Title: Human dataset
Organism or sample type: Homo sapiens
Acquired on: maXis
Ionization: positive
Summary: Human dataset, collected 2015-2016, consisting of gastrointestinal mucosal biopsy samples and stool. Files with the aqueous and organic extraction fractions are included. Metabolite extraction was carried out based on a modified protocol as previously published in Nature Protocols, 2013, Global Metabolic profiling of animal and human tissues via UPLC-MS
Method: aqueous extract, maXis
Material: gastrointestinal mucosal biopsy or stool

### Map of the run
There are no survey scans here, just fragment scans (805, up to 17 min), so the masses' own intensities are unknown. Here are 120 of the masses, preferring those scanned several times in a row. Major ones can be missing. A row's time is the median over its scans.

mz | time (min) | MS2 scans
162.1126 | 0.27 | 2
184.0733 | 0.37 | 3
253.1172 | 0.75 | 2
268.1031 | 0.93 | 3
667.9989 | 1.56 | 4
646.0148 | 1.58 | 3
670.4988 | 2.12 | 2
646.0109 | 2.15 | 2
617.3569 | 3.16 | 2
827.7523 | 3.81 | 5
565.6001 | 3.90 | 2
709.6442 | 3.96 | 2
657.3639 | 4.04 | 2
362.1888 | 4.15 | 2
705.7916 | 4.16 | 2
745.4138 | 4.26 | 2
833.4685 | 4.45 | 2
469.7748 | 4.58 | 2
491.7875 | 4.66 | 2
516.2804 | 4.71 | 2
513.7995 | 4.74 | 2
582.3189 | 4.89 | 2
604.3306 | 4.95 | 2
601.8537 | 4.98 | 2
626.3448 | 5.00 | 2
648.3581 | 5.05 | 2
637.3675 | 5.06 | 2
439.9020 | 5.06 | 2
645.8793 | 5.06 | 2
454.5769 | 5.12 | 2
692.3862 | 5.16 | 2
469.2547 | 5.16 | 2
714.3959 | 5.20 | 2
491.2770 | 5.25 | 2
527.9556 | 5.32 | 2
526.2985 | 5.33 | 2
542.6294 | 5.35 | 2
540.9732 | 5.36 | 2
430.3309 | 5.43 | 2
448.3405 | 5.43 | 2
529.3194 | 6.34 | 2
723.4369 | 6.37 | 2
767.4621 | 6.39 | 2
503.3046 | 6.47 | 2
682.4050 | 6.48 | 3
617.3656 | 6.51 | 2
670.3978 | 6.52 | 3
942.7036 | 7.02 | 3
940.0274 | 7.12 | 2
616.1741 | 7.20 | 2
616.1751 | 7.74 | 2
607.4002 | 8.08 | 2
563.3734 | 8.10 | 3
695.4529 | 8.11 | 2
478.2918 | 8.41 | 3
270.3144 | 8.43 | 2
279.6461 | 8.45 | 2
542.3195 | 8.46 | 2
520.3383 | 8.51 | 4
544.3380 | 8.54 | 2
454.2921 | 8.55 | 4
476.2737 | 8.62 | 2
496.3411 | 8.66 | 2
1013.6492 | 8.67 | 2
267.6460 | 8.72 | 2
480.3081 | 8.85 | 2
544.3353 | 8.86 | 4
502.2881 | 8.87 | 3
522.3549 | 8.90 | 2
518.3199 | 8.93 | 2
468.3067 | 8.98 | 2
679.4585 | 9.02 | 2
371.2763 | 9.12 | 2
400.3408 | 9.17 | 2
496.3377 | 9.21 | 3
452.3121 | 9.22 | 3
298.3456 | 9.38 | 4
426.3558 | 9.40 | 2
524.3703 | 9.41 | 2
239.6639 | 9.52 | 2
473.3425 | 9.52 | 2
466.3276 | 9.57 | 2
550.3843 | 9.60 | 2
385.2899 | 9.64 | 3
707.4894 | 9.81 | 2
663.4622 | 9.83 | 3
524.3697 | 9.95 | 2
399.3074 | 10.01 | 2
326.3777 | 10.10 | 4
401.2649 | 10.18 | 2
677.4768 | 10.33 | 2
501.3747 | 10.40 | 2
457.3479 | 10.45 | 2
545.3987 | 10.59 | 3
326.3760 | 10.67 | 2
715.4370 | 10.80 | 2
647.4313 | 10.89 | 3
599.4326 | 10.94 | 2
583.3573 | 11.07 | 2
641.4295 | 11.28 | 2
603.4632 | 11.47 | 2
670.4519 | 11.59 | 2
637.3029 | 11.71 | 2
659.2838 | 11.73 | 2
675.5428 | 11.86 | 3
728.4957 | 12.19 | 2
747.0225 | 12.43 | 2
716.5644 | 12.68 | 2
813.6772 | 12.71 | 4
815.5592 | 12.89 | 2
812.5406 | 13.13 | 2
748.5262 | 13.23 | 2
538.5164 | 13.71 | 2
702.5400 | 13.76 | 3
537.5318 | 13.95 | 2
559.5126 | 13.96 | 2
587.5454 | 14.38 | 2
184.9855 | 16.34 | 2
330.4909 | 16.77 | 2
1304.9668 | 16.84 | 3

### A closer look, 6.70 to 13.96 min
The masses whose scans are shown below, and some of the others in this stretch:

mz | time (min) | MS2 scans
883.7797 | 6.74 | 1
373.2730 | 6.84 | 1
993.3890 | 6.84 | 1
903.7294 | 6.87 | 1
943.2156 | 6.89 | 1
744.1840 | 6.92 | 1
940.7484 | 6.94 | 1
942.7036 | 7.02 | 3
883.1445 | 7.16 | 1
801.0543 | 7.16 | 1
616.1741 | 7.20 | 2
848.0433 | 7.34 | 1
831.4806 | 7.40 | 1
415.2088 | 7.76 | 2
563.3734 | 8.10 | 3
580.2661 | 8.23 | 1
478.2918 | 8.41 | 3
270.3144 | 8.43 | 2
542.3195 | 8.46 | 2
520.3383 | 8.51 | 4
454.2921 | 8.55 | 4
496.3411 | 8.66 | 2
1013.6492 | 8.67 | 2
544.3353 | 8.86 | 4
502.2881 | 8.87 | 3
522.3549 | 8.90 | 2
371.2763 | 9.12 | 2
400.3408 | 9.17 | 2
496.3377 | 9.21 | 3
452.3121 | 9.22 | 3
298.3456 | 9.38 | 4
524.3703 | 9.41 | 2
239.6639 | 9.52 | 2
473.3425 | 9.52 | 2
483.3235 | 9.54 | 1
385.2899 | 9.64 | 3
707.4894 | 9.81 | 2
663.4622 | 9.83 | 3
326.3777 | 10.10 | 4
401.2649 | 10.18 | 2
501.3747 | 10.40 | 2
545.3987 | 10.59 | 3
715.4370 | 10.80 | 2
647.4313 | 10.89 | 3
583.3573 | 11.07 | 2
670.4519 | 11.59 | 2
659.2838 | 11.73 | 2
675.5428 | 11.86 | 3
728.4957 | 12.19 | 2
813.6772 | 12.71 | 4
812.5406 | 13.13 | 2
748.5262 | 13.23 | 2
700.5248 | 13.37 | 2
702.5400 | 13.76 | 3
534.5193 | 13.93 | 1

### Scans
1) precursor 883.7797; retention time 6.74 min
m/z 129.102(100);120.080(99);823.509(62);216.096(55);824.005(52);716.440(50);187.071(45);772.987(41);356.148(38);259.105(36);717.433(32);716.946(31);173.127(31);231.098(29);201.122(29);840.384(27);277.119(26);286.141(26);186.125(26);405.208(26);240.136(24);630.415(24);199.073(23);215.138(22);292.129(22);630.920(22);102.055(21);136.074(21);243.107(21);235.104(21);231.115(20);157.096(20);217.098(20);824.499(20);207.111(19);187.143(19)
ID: Low-mass fragments fit 120.080 C8H10N+, 102.055 C4H8NO2+. Possible markers: 120.080 (phenylalanine immonium).

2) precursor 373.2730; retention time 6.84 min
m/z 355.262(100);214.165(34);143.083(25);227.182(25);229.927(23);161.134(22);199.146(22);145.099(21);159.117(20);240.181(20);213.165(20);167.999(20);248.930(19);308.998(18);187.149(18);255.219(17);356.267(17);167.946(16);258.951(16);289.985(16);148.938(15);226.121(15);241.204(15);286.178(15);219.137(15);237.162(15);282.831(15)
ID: Composition C24H37O3+; not identified further. Much of the strong signal is not assigned to this ion.

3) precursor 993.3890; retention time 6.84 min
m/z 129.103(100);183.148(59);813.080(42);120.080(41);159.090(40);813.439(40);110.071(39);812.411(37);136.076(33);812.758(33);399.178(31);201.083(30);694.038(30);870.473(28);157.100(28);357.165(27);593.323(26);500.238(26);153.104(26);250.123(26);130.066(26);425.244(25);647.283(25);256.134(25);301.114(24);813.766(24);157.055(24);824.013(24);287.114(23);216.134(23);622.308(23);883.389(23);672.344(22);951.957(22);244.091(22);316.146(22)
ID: Low-mass fragments fit 130.066 C9H8N+, 129.103 C6H13N2O+. Possible markers: 130.066 (indole methylene).

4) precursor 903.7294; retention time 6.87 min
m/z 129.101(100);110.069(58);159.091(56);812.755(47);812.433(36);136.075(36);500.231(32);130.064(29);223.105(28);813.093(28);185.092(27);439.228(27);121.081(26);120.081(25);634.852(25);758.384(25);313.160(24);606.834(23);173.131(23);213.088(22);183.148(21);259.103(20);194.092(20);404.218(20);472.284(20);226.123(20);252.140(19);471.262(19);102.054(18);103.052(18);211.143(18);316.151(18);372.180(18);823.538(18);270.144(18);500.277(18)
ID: Low-mass fragments fit 120.081 C8H10N+, 102.054 C4H8NO2+. Possible markers: 120.081 (phenylalanine immonium).

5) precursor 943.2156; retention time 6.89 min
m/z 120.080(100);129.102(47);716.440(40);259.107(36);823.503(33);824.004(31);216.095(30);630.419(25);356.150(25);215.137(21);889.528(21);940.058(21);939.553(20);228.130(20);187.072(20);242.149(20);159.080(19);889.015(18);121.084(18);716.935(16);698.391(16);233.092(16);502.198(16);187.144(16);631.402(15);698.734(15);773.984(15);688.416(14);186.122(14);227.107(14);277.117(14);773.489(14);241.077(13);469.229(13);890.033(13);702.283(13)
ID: Unassigned.

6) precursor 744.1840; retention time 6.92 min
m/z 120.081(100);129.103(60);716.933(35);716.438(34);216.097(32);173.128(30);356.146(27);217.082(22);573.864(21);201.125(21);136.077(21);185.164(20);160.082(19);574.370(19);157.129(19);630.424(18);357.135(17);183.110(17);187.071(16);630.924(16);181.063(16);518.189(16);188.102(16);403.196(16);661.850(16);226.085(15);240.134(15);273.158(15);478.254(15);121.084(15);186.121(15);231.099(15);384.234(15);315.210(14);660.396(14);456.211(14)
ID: Low-mass fragments fit 129.103 C6H13N2O+, 120.081 C8H10N+. Possible markers: 120.081 (phenylalanine immonium).

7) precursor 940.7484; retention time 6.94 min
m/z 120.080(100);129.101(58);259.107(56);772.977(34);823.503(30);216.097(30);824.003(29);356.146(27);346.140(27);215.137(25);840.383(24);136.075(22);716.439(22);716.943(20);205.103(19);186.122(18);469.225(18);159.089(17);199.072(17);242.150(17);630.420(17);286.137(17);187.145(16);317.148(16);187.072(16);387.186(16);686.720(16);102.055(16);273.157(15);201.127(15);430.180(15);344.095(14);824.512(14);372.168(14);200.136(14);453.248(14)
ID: Low-mass fragments fit 120.080 C8H10N+, 102.055 C4H8NO2+. Possible markers: 120.080 (phenylalanine immonium).

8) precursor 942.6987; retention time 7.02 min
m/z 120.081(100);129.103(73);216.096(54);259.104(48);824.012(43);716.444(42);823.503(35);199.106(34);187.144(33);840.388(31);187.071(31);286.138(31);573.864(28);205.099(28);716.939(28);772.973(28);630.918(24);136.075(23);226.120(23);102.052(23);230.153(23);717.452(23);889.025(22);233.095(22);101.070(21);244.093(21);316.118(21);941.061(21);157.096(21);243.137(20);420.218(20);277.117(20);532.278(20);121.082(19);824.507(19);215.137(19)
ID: Low-mass fragments fit 129.103 C6H13N2O+, 120.081 C8H10N+, 101.070 C4H9N2O+. Possible markers: 120.081 (phenylalanine immonium).

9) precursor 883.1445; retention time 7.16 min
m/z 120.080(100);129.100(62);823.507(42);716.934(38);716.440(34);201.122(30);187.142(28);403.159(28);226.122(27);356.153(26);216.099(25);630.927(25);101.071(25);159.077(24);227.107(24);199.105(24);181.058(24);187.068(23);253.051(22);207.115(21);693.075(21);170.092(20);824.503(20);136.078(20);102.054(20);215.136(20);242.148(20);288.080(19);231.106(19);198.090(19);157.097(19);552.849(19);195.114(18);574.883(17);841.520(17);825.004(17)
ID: Low-mass fragments fit 102.054 C4H8NO2+, 101.071 C4H9N2O+.

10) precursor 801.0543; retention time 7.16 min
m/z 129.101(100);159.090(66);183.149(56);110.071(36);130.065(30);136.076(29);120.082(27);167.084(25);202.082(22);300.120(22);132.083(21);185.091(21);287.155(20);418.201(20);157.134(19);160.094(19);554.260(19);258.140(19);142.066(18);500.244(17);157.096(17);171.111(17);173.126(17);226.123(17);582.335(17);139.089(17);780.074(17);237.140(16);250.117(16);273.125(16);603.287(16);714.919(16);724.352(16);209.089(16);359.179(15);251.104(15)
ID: Low-mass fragments fit 157.134 C8H17N2O+, 130.065 C9H8N+, 120.082 C8H10N+. Possible markers: 130.065 (indole methylene), 120.082 (phenylalanine immonium).

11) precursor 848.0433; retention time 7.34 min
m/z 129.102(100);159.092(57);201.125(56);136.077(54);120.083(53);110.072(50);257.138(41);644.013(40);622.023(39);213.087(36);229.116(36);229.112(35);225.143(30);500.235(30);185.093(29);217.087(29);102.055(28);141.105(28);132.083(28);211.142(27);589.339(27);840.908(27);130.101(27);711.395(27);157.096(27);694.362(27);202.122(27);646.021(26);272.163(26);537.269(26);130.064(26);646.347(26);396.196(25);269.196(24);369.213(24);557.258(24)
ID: Low-mass fragments fit 130.064 C9H8N+, 102.055 C4H8NO2+. Possible markers: 130.064 (indole methylene).

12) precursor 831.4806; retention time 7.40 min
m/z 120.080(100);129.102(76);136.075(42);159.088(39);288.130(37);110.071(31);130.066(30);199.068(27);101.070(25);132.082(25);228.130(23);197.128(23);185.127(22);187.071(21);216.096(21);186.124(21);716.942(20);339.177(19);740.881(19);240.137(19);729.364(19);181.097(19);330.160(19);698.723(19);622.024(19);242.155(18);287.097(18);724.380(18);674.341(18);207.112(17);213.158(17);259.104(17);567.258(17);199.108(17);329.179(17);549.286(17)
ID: Low-mass fragments fit 132.082 C9H10N+, 130.066 C9H8N+, 101.070 C4H9N2O+. Possible markers: 130.066 (indole methylene).

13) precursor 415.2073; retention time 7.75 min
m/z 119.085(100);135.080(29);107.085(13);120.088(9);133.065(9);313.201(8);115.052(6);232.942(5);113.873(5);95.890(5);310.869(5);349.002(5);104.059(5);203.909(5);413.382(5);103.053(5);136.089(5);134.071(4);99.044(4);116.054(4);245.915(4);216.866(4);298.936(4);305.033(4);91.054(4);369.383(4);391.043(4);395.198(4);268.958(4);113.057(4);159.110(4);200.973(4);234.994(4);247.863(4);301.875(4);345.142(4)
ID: C22H32O6, [M+Na]+: CC(=O)OCC(=CC(=O)O)CCC1C(C=O)=CC(O)C2C(C)(C)CCCC12C or an isomer (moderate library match). Alternative with the same formula: CC(=O)OC1(C)C(OC(=O)C2(C)OC2C)CCC2(C)CC(=O)C(=C(C)C)CC21. Compound class: Prenol lipids.
Fragment ions:
  91.054 = C7H7+
  107.085 = C8H11+
  119.085 = C9H11+
  133.065 = C9H9O+
  135.080 = C9H11O+

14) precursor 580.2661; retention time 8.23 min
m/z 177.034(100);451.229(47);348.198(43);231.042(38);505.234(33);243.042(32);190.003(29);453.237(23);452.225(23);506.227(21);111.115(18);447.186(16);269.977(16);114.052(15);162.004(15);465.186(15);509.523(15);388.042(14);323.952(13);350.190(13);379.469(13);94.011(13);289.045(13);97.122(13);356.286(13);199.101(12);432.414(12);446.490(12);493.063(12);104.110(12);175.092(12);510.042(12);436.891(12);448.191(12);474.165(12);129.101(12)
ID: Mass differences fit C2H5NO2 to 505.234. Low-mass fragments fit 111.115 C8H15+.

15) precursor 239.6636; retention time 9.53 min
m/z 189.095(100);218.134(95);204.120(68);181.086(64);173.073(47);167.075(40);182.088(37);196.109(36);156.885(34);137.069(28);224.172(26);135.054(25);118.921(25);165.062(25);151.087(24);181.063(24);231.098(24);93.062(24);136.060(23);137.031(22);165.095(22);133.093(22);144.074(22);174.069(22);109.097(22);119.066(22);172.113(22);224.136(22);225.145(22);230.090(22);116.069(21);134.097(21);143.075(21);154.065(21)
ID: Unknown.

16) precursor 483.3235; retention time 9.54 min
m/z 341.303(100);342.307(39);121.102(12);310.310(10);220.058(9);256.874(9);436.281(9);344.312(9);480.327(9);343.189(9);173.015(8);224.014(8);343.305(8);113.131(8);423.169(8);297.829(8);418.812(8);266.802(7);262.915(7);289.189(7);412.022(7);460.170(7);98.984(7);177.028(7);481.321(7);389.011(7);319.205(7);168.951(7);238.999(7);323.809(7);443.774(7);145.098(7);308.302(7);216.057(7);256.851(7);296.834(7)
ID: Low-mass fragments fit 121.102 C9H13+, 113.131 C8H17+.

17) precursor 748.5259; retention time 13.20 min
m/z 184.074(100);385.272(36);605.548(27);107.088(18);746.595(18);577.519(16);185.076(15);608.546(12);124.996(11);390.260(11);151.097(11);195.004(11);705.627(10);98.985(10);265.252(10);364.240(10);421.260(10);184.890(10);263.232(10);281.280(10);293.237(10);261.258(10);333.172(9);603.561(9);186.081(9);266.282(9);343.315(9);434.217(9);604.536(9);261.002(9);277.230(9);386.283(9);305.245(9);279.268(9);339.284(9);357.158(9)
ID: Best ion formula, uncertain: C43H75NO7P+. Likely class: Glycerophospholipids.
Fragment ions:
  98.985 = H4O4P+
  195.004 = C5H8O6P+
  261.258 = C19H33+
  265.252 = C18H33O+
  266.282 = C18H36N+
  279.268 = C19H35O+
  305.245 = C20H33O2+
  357.158 = C21H26O3P+
  577.519 = C37H69O4+
  605.548 = C39H73O4+

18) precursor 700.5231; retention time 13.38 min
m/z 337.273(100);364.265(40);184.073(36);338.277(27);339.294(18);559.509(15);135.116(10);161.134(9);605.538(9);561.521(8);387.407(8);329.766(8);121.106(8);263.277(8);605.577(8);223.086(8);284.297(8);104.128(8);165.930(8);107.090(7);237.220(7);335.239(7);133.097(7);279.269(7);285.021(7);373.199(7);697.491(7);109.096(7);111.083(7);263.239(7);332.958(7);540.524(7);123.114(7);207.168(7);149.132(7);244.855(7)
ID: Composition C39H75NO7P+; not identified further. Likely class: Glycerophospholipids.
Fragment ions:
  135.116 = C10H15+
  149.132 = C11H17+
  184.073 = C5H15NO4P+
  237.220 = C16H29O+
  279.269 = C19H35O+
  335.239 = C24H31O+
  337.273 = C21H37O3+
  364.265 = C25H34NO+
  559.509 = C37H67O3+
  561.521 = C37H69O3+

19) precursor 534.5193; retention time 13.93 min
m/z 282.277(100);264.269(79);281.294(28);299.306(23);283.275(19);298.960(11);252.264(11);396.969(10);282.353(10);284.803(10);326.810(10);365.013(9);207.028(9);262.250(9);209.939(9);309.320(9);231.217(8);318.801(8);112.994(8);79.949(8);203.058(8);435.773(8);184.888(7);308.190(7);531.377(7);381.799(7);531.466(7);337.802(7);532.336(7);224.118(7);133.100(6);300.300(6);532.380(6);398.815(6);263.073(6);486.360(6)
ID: C35H68NO2+; most likely C35H69NO3 as [M+H-H2O]+. No structure assigned. Likely class: Sphingolipids. This scan alone may not settle the call.
Fragment ions:
  133.100 = C10H13+
  264.269 = C18H34N+
  282.277 = C18H36NO+

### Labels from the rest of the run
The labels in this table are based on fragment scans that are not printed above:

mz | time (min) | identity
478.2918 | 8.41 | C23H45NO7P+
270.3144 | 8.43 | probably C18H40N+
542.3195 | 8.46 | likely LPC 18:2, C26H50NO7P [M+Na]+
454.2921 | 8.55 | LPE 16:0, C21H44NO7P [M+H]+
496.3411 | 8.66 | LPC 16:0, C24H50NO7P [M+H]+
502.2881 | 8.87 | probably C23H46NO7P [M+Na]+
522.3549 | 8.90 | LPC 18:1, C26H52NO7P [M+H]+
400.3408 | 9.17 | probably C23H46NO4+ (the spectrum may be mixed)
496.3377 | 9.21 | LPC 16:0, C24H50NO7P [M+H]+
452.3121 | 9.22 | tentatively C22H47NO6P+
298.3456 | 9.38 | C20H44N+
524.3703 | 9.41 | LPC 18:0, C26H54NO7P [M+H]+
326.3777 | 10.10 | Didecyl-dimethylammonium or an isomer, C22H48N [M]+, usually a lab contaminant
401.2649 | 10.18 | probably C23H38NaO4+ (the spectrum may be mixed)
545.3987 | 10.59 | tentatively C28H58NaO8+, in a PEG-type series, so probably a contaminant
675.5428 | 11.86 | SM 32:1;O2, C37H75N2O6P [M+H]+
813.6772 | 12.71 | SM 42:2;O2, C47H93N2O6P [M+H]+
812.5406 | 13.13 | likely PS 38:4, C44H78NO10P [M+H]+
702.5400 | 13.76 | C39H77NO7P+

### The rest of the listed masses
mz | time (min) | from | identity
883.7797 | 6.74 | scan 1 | no label
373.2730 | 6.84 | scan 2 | probably C24H37O3+ (the spectrum may be mixed)
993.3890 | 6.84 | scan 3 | no label
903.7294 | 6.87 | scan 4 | no label
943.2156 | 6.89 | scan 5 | no label
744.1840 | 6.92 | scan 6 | no label
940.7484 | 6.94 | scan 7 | no label
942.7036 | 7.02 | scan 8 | no label
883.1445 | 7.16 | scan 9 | no label
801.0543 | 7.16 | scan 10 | no label
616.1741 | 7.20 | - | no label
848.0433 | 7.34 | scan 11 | no label
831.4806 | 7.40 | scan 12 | no label
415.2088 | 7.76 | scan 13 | tentatively CC(=O)OCC(=CC(=O)O)CCC1C(C=O)=CC(O)C2C(C)(C)CCCC12C or an isomer, C22H32O6 [M+Na]+
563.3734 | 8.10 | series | likely a PEG-type polymer or detergent, one of a series with steps of C2H4O
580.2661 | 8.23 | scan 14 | no label
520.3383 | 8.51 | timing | probably [M+H]+ of the molecule that gives 542.3195 (likely LPC 18:2)
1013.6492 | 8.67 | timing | probably [2M+Na]+ of the molecule that gives 496.3411 (LPC 16:0)
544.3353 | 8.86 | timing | probably [M+Na]+ of the molecule that gives 522.3549 (LPC 18:1)
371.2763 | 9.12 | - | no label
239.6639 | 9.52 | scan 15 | no label
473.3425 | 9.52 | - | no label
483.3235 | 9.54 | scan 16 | no label
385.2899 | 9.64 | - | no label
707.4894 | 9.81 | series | likely a PEG-type polymer or detergent, one of a series with steps of C2H4O
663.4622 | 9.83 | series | likely a PEG-type polymer or detergent, one of a series with steps of C2H4O
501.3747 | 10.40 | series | likely a PEG-type polymer or detergent, one of a series with steps of C2H4O
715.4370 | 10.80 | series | likely a PEG-type polymer or detergent, one of a series with steps of C2H4O
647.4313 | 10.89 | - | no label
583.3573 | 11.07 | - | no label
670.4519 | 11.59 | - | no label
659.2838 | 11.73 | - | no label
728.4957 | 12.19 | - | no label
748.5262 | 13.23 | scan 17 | tentatively C43H75NO7P+
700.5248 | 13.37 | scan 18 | C39H75NO7P+
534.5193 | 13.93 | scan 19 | probably C35H69NO3 [M+H-H2O]+

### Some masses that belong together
- At 8.46 min, 2 masses probably come from one molecule, likely LPC 18:2 (C26H50NO7P): 542.3195 [M+Na]+ and 520.3383 [M+H]+.
- At 8.66 min, 2 masses probably come from one molecule, LPC 16:0 (C24H50NO7P): 496.3411 [M+H]+ and 1013.6492 [2M+Na]+.
- At 8.90 min, 2 masses probably come from one molecule, LPC 18:1 (C26H52NO7P): 522.3549 [M+H]+ and 544.3353 [M+Na]+.